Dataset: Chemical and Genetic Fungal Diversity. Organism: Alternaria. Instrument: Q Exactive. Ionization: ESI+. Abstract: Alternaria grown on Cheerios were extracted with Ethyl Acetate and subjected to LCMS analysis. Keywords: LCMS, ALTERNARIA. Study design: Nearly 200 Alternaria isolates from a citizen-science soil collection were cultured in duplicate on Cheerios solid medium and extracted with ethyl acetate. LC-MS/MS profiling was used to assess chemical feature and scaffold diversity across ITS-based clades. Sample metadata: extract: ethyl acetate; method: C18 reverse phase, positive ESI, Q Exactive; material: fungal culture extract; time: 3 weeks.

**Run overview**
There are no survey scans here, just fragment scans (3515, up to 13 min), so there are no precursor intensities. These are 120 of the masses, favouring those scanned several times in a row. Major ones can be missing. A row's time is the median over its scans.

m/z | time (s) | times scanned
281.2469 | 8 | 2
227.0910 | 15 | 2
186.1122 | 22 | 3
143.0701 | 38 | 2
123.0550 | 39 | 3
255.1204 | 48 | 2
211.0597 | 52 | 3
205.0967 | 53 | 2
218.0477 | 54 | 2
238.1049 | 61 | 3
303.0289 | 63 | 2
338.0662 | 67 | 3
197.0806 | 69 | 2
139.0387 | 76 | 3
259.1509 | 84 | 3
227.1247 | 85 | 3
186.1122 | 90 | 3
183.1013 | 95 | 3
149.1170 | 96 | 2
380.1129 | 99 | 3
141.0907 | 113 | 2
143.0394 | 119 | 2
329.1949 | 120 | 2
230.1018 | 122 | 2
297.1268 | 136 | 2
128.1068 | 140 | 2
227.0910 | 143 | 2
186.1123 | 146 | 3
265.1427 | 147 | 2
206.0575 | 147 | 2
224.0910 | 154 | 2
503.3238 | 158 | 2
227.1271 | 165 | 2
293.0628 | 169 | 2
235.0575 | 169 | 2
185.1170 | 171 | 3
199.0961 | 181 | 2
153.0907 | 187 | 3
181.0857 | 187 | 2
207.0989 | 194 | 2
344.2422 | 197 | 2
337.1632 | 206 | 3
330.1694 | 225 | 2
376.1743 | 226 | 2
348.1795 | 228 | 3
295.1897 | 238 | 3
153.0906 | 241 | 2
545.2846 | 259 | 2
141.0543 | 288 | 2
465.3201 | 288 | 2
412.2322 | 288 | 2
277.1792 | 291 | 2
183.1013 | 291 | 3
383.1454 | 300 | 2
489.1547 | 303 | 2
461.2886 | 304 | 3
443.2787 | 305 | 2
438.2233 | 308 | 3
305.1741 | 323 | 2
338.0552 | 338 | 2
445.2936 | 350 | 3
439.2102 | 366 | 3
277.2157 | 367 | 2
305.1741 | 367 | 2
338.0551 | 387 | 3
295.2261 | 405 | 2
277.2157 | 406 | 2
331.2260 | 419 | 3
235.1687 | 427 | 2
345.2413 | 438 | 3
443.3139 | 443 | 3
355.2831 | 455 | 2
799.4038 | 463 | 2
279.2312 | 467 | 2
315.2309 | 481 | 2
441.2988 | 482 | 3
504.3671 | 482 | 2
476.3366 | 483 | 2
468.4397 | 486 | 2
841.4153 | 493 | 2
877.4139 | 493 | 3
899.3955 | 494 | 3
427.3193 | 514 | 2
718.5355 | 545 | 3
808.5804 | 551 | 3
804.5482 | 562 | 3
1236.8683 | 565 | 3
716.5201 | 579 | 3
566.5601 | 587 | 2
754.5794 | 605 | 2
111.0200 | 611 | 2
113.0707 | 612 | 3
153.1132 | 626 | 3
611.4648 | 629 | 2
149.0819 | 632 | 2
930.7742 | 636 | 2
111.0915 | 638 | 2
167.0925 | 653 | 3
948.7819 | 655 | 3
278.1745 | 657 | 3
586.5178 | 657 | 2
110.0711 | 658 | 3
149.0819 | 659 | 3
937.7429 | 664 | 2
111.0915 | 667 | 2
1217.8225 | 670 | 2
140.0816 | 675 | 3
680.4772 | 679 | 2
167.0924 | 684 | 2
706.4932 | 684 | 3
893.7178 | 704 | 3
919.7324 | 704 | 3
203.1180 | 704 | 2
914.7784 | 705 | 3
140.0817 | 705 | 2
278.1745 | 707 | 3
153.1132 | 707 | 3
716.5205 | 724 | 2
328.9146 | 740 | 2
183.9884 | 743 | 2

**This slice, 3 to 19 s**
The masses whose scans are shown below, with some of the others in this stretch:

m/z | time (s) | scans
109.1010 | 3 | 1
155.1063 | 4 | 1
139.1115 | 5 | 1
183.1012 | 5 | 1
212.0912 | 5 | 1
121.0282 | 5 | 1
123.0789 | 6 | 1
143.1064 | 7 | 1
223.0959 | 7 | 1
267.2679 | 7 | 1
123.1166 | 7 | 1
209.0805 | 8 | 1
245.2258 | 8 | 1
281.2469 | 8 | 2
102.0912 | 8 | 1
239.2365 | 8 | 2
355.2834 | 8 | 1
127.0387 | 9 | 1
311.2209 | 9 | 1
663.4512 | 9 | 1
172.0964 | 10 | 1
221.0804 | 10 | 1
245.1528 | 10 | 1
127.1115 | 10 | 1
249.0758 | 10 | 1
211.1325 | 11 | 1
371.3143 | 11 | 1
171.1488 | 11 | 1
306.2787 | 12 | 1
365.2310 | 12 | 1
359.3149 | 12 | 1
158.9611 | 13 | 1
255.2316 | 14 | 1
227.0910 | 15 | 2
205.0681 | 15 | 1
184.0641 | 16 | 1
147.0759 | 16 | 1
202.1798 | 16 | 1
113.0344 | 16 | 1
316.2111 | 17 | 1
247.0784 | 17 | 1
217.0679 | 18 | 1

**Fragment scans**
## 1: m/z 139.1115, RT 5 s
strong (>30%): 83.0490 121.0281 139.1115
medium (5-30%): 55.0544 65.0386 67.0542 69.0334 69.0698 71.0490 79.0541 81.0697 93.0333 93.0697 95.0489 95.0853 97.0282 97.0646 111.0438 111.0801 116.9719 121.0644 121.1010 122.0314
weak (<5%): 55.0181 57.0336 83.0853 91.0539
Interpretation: Ion formula C9H15O+; adduct and structure open. Confidence 1.00.
Peak assignments:
- m/z 139.1115 C9H15O+ (precursor)
- m/z 121.1010 C9H13+ (H2O lost)
- m/z 111.0801 C7H11O+ (C2H4 lost)
- m/z 97.0646 C6H9O+ (C3H6 lost)
- m/z 95.0853 C7H11+ (C2H4O lost)
- m/z 95.0489 C6H7O+ (C3H8 lost)
- m/z 93.0697 C7H9+ (C2H6O lost)
- m/z 83.0853 C6H11+ (C3H4O lost)
- m/z 83.0490 C5H7O+ (C4H8 lost)
- m/z 81.0697 C6H9+ (C3H6O lost)
- m/z 79.0541 C6H7+ (C3H8O lost)
- m/z 71.0490 C4H7O+ (C5H8 lost)
- m/z 69.0698 C5H9+ (C4H6O lost)
- m/z 69.0334 C4H5O+ (C5H10 lost)
- m/z 67.0542 C5H7+ (C4H8O lost)
- m/z 65.0386 C5H5+ (C4H10O lost)
- m/z 57.0336 C3H5O+ (C6H10 lost)
- m/z 55.0544 C4H7+ (C5H8O lost)
- m/z 55.0181 C3H3O+ (C6H12 lost)
Candidates for C9H14O [M+H]+, with the chance of each:
- 2,4-Nonadienal, CCCCC=CC=CC=O: 0.25
- not listed: 0.75

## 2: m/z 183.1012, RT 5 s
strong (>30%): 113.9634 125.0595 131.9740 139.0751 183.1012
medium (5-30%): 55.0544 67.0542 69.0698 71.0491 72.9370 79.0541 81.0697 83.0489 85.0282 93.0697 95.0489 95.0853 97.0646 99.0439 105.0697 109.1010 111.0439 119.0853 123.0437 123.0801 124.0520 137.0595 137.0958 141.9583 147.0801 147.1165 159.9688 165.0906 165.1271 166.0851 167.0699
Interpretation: Likely formula C10H14O3 ([M+H]+, ion C10H15O3+). Confidence 0.77.
Peak assignments:
- m/z 183.1012 C10H15O3+ (precursor)
- m/z 167.0699 C9H11O3+ (CH4 lost)
- m/z 165.0906 C10H13O2+ (H2O lost)
- m/z 147.0801 C10H11O+ (2 H2O lost)
- m/z 139.0751 C8H11O2+ (C2H4O lost)
- m/z 137.0958 C9H13O+ (CH2O2 lost)
- m/z 137.0595 C8H9O2+ (C2H6O lost)
- m/z 125.0595 C7H9O2+ (C3H6O lost)
- m/z 124.0520 C7H8O2+•
- m/z 123.0801 C8H11O+ (C2H4O2 lost)
- m/z 123.0437 C7H7O2+ (C3H8O lost)
- m/z 119.0853 C9H11+ (CH2O2 + H2O lost)
- m/z 111.0439 C6H7O2+ (C4H8O lost)
- m/z 109.1010 C8H13+ (C2H2O3 lost)
- m/z 105.0697 C8H9+ (C2H6O3 lost)
- m/z 99.0439 C5H7O2+ (C5H8O lost)
- m/z 97.0646 C6H9O+ (C4H6O2 lost)
- m/z 95.0853 C7H11+ (C3H4O3 lost)
- m/z 95.0489 C6H7O+ (C4H8O2 lost)
- m/z 93.0697 C7H9+ (C3H6O3 lost)
- m/z 85.0282 C4H5O2+ (C6H10O lost)
- m/z 83.0489 C5H7O+
- m/z 81.0697 C6H9+
- m/z 79.0541 C6H7+
- m/z 71.0491 C4H7O+
- m/z 69.0698 C5H9+
- m/z 67.0542 C5H7+
- m/z 55.0544 C4H7+
Candidates for C10H14O3 [M+H]+, with the chance of each:
- Ramulosin, CC1CC2CCCC(O)=C2C(=O)O1: 0.10
- not listed: 0.90

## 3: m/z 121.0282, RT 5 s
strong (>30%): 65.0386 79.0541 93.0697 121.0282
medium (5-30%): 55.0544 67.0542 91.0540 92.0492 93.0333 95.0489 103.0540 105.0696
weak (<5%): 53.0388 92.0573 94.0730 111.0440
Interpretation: Ion formula C7H5O2+; adduct and structure open.

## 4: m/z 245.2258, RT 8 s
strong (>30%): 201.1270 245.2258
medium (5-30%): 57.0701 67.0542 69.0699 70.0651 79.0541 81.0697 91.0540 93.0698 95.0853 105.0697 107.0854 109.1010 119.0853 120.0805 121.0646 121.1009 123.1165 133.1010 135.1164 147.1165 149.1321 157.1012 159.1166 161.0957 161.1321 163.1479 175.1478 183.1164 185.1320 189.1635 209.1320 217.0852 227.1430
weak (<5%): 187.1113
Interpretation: Mass differences fit C4H8 to 189.1635. By mass alone: 163.1479 C12H19+, 161.1321 C12H17+, 159.1166 C12H15+, 149.1321 C11H17+, 147.1165 C11H15+, 135.1164 C10H15+, 133.1010 C10H13+, 123.1165 C9H15+, 121.1009 C9H13+, 119.0853 C9H11+, 109.1010 C8H13+, 107.0854 C8H11+, 105.0697 C8H9+, 95.0853 C7H11+, 93.0698 C7H9+, 91.0540 C7H7+, 81.0697 C6H9+, 79.0541 C6H7+, 69.0699 C5H9+, 67.0542 C5H7+, 57.0701 C4H9+.

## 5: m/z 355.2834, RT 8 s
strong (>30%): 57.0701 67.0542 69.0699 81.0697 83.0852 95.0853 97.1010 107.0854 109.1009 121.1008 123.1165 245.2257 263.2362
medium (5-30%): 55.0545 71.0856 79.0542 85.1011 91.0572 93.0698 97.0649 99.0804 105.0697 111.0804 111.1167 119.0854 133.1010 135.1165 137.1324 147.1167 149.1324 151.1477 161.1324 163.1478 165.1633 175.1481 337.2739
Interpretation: Likely formula C21H38O4 ([M+H]+, ion C21H39O4+). Confidence 0.97.
Peak assignments:
- m/z 337.2739 C21H37O3+ (H2O lost)
- m/z 263.2362 C18H31O+ (C3H8O3 lost)
- m/z 245.2257 C18H29+
- m/z 175.1481 C13H19+
- m/z 165.1633 C12H21+
- m/z 163.1478 C12H19+
- m/z 161.1324 C12H17+
- m/z 151.1477 C11H19+
- m/z 149.1324 C11H17+
- m/z 147.1167 C11H15+
- m/z 137.1324 C10H17+
- m/z 135.1165 C10H15+
- m/z 133.1010 C10H13+
- m/z 123.1165 C9H15+
- m/z 121.1008 C9H13+
- m/z 119.0854 C9H11+
- m/z 111.1167 C8H15+
- m/z 111.0804 C7H11O+
- m/z 109.1009 C8H13+
- m/z 107.0854 C8H11+
- m/z 105.0697 C8H9+
- m/z 99.0804 C6H11O+
- m/z 97.1010 C7H13+
- m/z 97.0649 C6H9O+
- m/z 95.0853 C7H11+
- m/z 93.0698 C7H9+
- m/z 85.1011 C6H13+
- m/z 83.0852 C6H11+
- m/z 81.0697 C6H9+
- m/z 79.0542 C6H7+
- m/z 71.0856 C5H11+
- m/z 69.0699 C5H9+
- m/z 67.0542 C5H7+
- m/z 57.0701 C4H9+
- m/z 55.0545 C4H7+

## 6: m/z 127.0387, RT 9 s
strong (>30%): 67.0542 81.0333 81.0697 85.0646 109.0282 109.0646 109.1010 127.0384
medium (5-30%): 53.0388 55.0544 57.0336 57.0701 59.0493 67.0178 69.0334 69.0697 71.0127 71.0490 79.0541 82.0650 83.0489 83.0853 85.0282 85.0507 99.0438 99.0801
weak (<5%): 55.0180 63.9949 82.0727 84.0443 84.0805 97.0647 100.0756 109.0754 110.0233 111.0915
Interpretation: Ion formula C6H7O3+; adduct and structure open. Confidence 1.00.
Peak assignments:
- m/z 127.0384 C6H7O3+ (precursor)
- m/z 109.0282 C6H5O2+ (H2O lost)
- m/z 99.0438 C5H7O2+ (CO lost)
- m/z 85.0282 C4H5O2+ (C2H2O lost)
- m/z 83.0489 C5H7O+ (CO2 lost)
- m/z 81.0333 C5H5O+ (CH2O2 lost)
- m/z 71.0490 C4H7O+ (C2O2 lost)
- m/z 71.0127 C3H3O2+ (C3H4O lost)
- m/z 69.0334 C4H5O+ (C2H2O2 lost)
- m/z 67.0178 C4H3O+ (C2H4O2 lost)
- m/z 57.0336 C3H5O+ (C3H2O2 lost)
- m/z 55.0544 C4H7+ (C2O3 lost)
- m/z 55.0180 C3H3O+ (C3H4O2 lost)
- m/z 53.0388 C4H5+ (C2H2O3 lost)

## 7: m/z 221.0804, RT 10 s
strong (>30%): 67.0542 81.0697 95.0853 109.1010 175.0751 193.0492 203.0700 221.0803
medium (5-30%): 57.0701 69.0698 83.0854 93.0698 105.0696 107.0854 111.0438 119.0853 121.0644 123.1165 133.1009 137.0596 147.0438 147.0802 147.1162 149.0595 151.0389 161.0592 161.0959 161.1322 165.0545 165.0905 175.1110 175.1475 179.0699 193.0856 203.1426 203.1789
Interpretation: Ion formula C12H13O4+; adduct and structure open. Possibly formed in the source. Confidence 0.99.
Peak assignments:
- m/z 221.0803 C12H13O4+ (precursor)
- m/z 203.0700 C12H11O3+ (H2O lost)
- m/z 193.0856 C11H13O3+ (CO lost)
- m/z 193.0492 C10H9O4+ (C2H4 lost)
- m/z 179.0699 C10H11O3+ (C2H2O lost)
- m/z 175.0751 C11H11O2+ (CH2O2 lost)
- m/z 165.0905 C10H13O2+ (C2O2 lost)
- m/z 165.0545 C9H9O3+ (C3H4O lost)
- m/z 161.0592 C10H9O2+ (C2H4O2 lost)
- m/z 151.0389 C8H7O3+ (C4H6O lost)
- m/z 149.0595 C9H9O2+ (C3H4O2 lost)
- m/z 147.0802 C10H11O+ (C2H2O3 lost)
- m/z 147.0438 C9H7O2+ (C3H6O2 lost)
- m/z 137.0596 C8H9O2+ (C4H4O2 lost)
- m/z 133.1009 C10H13+ (C2O4 lost)
- m/z 121.0644 C8H9O+
- m/z 119.0853 C9H11+
- m/z 111.0438 C6H7O2+
- m/z 107.0854 C8H11+
- m/z 105.0696 C8H9+
- m/z 93.0698 C7H9+
- m/z 81.0697 C6H9+
- m/z 69.0698 C5H9+
- m/z 67.0542 C5H7+
- m/z 57.0701 C4H9+

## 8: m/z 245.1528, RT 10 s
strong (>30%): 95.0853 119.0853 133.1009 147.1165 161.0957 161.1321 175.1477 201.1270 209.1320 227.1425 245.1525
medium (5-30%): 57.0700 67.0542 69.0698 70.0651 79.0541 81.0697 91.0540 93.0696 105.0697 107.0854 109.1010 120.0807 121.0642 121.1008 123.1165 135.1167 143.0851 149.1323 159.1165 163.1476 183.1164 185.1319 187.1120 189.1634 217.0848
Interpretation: Mass differences fit H2O to 227.1425, 2 H2O to 209.1320, C2H4O2 to 185.1319. By mass alone: 163.1476 C12H19+, 161.1321 C12H17+, 159.1165 C12H15+, 149.1323 C11H17+, 147.1165 C11H15+, 143.0851 C11H11+, 135.1167 C10H15+, 133.1009 C10H13+, 123.1165 C9H15+, 121.1008 C9H13+, 121.0642 C8H9O+, 119.0853 C9H11+, 109.1010 C8H13+, 107.0854 C8H11+, 105.0697 C8H9+, 95.0853 C7H11+, 93.0696 C7H9+, 91.0540 C7H7+, 81.0697 C6H9+, 79.0541 C6H7+, 70.0651 C4H8N+, 69.0698 C5H9+, 67.0542 C5H7+, 57.0700 C4H9+.

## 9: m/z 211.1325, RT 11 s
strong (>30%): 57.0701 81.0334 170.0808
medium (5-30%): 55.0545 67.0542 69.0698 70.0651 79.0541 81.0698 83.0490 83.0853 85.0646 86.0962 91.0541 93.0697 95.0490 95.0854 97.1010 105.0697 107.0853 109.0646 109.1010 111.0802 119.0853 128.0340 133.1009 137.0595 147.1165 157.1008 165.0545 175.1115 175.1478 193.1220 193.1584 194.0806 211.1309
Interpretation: Mass differences fit H2O to 193.1220, 2 H2O to 175.1115, CH2O2 + H2O to 147.1165. By mass alone: 147.1165 C11H15+, 133.1009 C10H13+, 119.0853 C9H11+, 111.0802 C7H11O+, 109.1010 C8H13+, 109.0646 C7H9O+, 107.0853 C8H11+, 105.0697 C8H9+, 97.1010 C7H13+, 95.0854 C7H11+, 95.0490 C6H7O+, 93.0697 C7H9+, 91.0541 C7H7+, 86.0962 C5H12N+, 85.0646 C5H9O+, 83.0853 C6H11+, 83.0490 C5H7O+, 81.0698 C6H9+, 81.0334 C5H5O+, 79.0541 C6H7+, 69.0698 C5H9+, 67.0542 C5H7+, 57.0701 C4H9+, 55.0545 C4H7+.

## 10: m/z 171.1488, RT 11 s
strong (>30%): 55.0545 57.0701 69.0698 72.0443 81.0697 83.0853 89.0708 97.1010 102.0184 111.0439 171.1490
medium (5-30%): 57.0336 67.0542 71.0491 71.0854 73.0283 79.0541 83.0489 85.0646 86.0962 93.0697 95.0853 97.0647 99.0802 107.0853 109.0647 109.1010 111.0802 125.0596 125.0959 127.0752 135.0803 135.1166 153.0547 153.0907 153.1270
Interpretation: Likely formula C9H18N2O ([M+H]+, ion C9H19N2O+). Confidence 0.80.
Peak assignments:
- m/z 171.1490 C9H19N2O+ (precursor)
- m/z 125.0959 C8H13O+ (CH6N2 lost)
- m/z 111.0802 C7H11O+ (C2H8N2 lost)
- m/z 109.1010 C8H13+ (CH6N2O lost)
- m/z 107.0853 C8H11+
- m/z 99.0802 C6H11O+ (C3H8N2 lost)
- m/z 97.1010 C7H13+ (C2H6N2O lost)
- m/z 97.0647 C6H9O+ (C3H10N2 lost)
- m/z 95.0853 C7H11+ (C2H8N2O lost)
- m/z 93.0697 C7H9+
- m/z 89.0708 C3H9N2O+ (C6H10 lost)
- m/z 86.0962 C5H12N+ (C4H7NO lost)
- m/z 85.0646 C5H9O+ (C4H10N2 lost)
- m/z 83.0853 C6H11+ (C3H8N2O lost)
- m/z 83.0489 C5H7O+ (C4H12N2 lost)
- m/z 81.0697 C6H9+ (C3H10N2O lost)
- m/z 79.0541 C6H7+
- m/z 72.0443 C3H6NO+ (C6H13N lost)
- m/z 71.0854 C5H11+
- m/z 71.0491 C4H7O+
- m/z 69.0698 C5H9+
- m/z 67.0542 C5H7+
- m/z 57.0701 C4H9+
- m/z 57.0336 C3H5O+
- m/z 55.0545 C4H7+

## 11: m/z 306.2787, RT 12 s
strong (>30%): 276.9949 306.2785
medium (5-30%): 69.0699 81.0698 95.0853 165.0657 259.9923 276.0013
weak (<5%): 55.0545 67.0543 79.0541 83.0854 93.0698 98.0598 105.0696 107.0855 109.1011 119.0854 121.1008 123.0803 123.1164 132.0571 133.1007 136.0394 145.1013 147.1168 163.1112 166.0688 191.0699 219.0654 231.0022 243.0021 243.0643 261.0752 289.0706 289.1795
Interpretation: Best ion formula, uncertain: C20H36NO+.

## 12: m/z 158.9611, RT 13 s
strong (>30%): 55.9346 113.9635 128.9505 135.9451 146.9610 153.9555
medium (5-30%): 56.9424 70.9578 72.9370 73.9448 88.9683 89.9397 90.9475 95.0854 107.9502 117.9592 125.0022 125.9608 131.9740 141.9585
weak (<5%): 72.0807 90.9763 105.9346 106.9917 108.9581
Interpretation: Reads as inorganic or metal-containing ion. Confidence 0.80.

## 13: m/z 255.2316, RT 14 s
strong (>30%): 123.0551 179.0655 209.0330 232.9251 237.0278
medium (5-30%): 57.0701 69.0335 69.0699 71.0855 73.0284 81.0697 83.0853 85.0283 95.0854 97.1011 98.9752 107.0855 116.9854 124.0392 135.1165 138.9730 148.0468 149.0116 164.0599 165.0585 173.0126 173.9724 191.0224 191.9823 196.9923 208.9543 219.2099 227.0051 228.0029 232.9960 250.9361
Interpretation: Ion formula C16H31O2+; adduct and structure open. A better scan would help confirm this. Much of the strong signal is not assigned to this ion.

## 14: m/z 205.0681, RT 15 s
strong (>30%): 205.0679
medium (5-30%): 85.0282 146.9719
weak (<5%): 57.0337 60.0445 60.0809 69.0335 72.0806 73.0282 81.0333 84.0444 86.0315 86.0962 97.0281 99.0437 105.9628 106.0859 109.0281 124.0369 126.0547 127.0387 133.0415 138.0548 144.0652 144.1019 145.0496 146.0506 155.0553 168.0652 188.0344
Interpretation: By mass alone: 138.0548 C7H8NO2+, 126.0547 C6H8NO2+, 84.0444 C4H6NO+, 81.0333 C5H5O+, 69.0335 C4H5O+.

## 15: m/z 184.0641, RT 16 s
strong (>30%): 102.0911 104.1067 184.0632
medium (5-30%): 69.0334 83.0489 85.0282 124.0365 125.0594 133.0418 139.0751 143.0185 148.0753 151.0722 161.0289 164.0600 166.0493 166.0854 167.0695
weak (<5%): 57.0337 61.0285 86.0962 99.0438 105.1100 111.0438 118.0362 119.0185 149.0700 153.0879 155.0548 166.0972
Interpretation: [M+H]+ of C5H13NO4S; best candidate, uncertain: choline sulfate, C[N+](C)(C)CCOS(=O)(=O)[O-]. A better scan would help confirm this. Confidence 0.63.
Peak assignments:
- m/z 184.0632 C5H14NO4S+ (precursor)
- m/z 104.1067 C5H14NO+ (SO3 lost)
- m/z 102.0911 C5H12NO+ (H2O3S lost)
- m/z 99.0438 C5H7O2+
- m/z 86.0962 C5H12N+ (H2O4S lost)
- m/z 85.0282 C4H5O2+
- m/z 83.0489 C5H7O+
- m/z 69.0334 C4H5O+
- m/z 57.0337 C3H5O+
Candidates for C5H13NO4S [M+H]+, with the chance of each:
- choline sulfate, C[N+](C)(C)CCOS(=O)(=O)[O-]: 0.63
- not listed: 0.37

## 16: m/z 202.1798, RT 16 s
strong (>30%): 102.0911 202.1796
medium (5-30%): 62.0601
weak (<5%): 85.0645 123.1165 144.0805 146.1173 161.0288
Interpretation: [M+H]+ of C11H23NO2, probably 4-Hydroxy-1-(2-hydroxyethyl)-2,2,6,6-tetramethylpiperidine, CC1(C)CC(O)CC(C)(C)N1CCO. Confidence 0.78.
Peak assignments:
- m/z 202.1796 C11H24NO2+ (precursor)
- m/z 146.1173 C7H16NO2+ (C4H8 lost)
- m/z 123.1165 C9H15+
- m/z 102.0911 C5H12NO+
- m/z 85.0645 C5H9O+
- m/z 62.0601 C2H8NO+
Candidates for C11H23NO2 [M+H]+, with the chance of each:
- 4-Hydroxy-1-(2-hydroxyethyl)-2,2,6,6-tetramethylpiperidine, CC1(C)CC(O)CC(C)(C)N1CCO: 0.78
- 1-(2-hydroxyethyl)-2,2,5,6-tetramethylpiperidin-4-ol, CC1C(O)CC(C)(C)N(CCO)C1C: 0.04
- 1-(2-hydroxyethyl)-2,2,5,5-tetramethylpiperidin-4-ol, CC1(C)CN(CCO)C(C)(C)CC1O: 0.04
- not listed: 0.14

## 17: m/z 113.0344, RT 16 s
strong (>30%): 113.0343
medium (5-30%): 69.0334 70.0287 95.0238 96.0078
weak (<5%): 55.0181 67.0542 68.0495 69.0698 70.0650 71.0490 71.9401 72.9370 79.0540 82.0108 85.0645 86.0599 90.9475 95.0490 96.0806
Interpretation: [M+H]+ of C4H4N2O2, probably Uracil, O=c1cc[nH]c(=O)[nH]1. Confidence 0.78.
Peak assignments:
- m/z 113.0343 C4H5N2O2+ (precursor)
- m/z 96.0078 C4H2NO2+ (NH3 lost)
- m/z 95.0238 C4H3N2O+ (H2O lost)
- m/z 70.0287 C3H4NO+ (HNCO lost)
Candidates for C4H4N2O2 [M+H]+, with the chance of each:
- Uracil, O=c1cc[nH]c(=O)[nH]1: 0.78
- not listed: 0.22

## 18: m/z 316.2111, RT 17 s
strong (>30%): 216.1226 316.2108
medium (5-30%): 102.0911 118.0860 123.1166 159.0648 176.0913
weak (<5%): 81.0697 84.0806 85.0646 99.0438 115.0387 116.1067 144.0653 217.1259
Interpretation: [M+H]+ of C16H29NO5; best candidate, uncertain: COC(=O)CCC(=O)OCCN1C(C)(C)CC(O)CC1(C)C. Confidence 0.65.
Peak assignments:
- m/z 316.2108 C16H30NO5+ (precursor)
- m/z 216.1226 C10H18NO4+
- m/z 176.0913 C7H14NO4+
- m/z 159.0648 C7H11O4+
- m/z 123.1166 C9H15+
- m/z 118.0860 C5H12NO2+
- m/z 116.1067 C6H14NO+
- m/z 115.0387 C5H7O3+
- m/z 102.0911 C5H12NO+
- m/z 85.0646 C5H9O+
- m/z 84.0806 C5H10N+
Candidates for C16H29NO5 [M+H]+, with the chance of each:
- COC(=O)CCC(=O)OCCN1C(C)(C)CC(O)CC1(C)C: 0.65
- C=C(CC(=O)OC)OOCCN1C(C)(C)CC(O)CC1(C)C: 0.06
- COC(=O)CCC(=O)OCCN1C(C)(C)CCC(O)C1(C)C: 0.03
- not listed: 0.26

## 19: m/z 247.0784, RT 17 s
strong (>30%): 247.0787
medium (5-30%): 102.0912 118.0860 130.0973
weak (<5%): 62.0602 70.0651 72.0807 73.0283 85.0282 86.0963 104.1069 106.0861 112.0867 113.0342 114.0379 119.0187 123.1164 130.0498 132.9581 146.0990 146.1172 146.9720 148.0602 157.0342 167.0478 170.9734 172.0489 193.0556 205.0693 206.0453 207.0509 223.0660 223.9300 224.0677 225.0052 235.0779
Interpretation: Ion formula C8H16NaO7+; adduct and structure open. Another ion of the same compound would help confirm this.

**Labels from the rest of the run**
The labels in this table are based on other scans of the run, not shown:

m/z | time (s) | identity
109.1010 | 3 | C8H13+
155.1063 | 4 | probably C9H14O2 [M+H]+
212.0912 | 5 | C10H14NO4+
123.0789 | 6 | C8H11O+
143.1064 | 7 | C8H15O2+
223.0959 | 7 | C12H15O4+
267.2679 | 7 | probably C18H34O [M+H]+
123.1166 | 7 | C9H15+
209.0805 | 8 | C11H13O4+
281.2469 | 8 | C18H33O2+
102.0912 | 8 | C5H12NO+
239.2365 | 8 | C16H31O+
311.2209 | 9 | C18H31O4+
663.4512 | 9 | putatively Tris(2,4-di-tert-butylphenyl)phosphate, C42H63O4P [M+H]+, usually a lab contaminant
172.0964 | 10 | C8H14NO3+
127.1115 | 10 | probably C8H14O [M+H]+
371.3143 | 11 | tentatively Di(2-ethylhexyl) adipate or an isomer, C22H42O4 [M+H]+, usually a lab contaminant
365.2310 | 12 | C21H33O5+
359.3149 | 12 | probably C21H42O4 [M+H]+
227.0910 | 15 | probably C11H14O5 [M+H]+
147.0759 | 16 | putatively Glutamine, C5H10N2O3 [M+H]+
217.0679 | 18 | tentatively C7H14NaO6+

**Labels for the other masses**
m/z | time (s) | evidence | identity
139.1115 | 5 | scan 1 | C9H15O+
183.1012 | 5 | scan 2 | probably C10H14O3 [M+H]+
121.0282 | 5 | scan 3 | probably C7H5O2+
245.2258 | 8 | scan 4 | not assigned
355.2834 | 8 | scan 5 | probably C21H38O4 [M+H]+
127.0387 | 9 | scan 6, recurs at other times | C6H7O3+ (perhaps background, or a peak's tail)
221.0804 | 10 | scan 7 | C12H13O4+
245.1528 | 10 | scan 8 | not assigned
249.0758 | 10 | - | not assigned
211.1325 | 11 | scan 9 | not assigned
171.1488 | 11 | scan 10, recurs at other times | probably C9H18N2O [M+H]+ (perhaps background, or a peak's tail)
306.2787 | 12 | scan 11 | tentatively C20H36NO+
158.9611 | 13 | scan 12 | probably an inorganic or metal-containing ion
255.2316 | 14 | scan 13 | probably C16H31O2+ (the spectrum may be mixed)
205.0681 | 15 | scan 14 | not assigned
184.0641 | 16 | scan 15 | tentatively choline sulfate, C5H13NO4S [M+H]+
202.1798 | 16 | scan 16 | likely 4-Hydroxy-1-(2-hydroxyethyl)-2,2,6,6-tetramethylpiperidine, C11H23NO2 [M+H]+, usually a lab contaminant
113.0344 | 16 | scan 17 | likely Uracil, C4H4N2O2 [M+H]+
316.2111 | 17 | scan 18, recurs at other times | tentatively COC(=O)CCC(=O)OCCN1C(C)(C)CC(O)CC1(C)C, C16H29NO5 [M+H]+, usually a lab contaminant (perhaps background, or a peak's tail)
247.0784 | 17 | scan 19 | probably C8H16NaO7+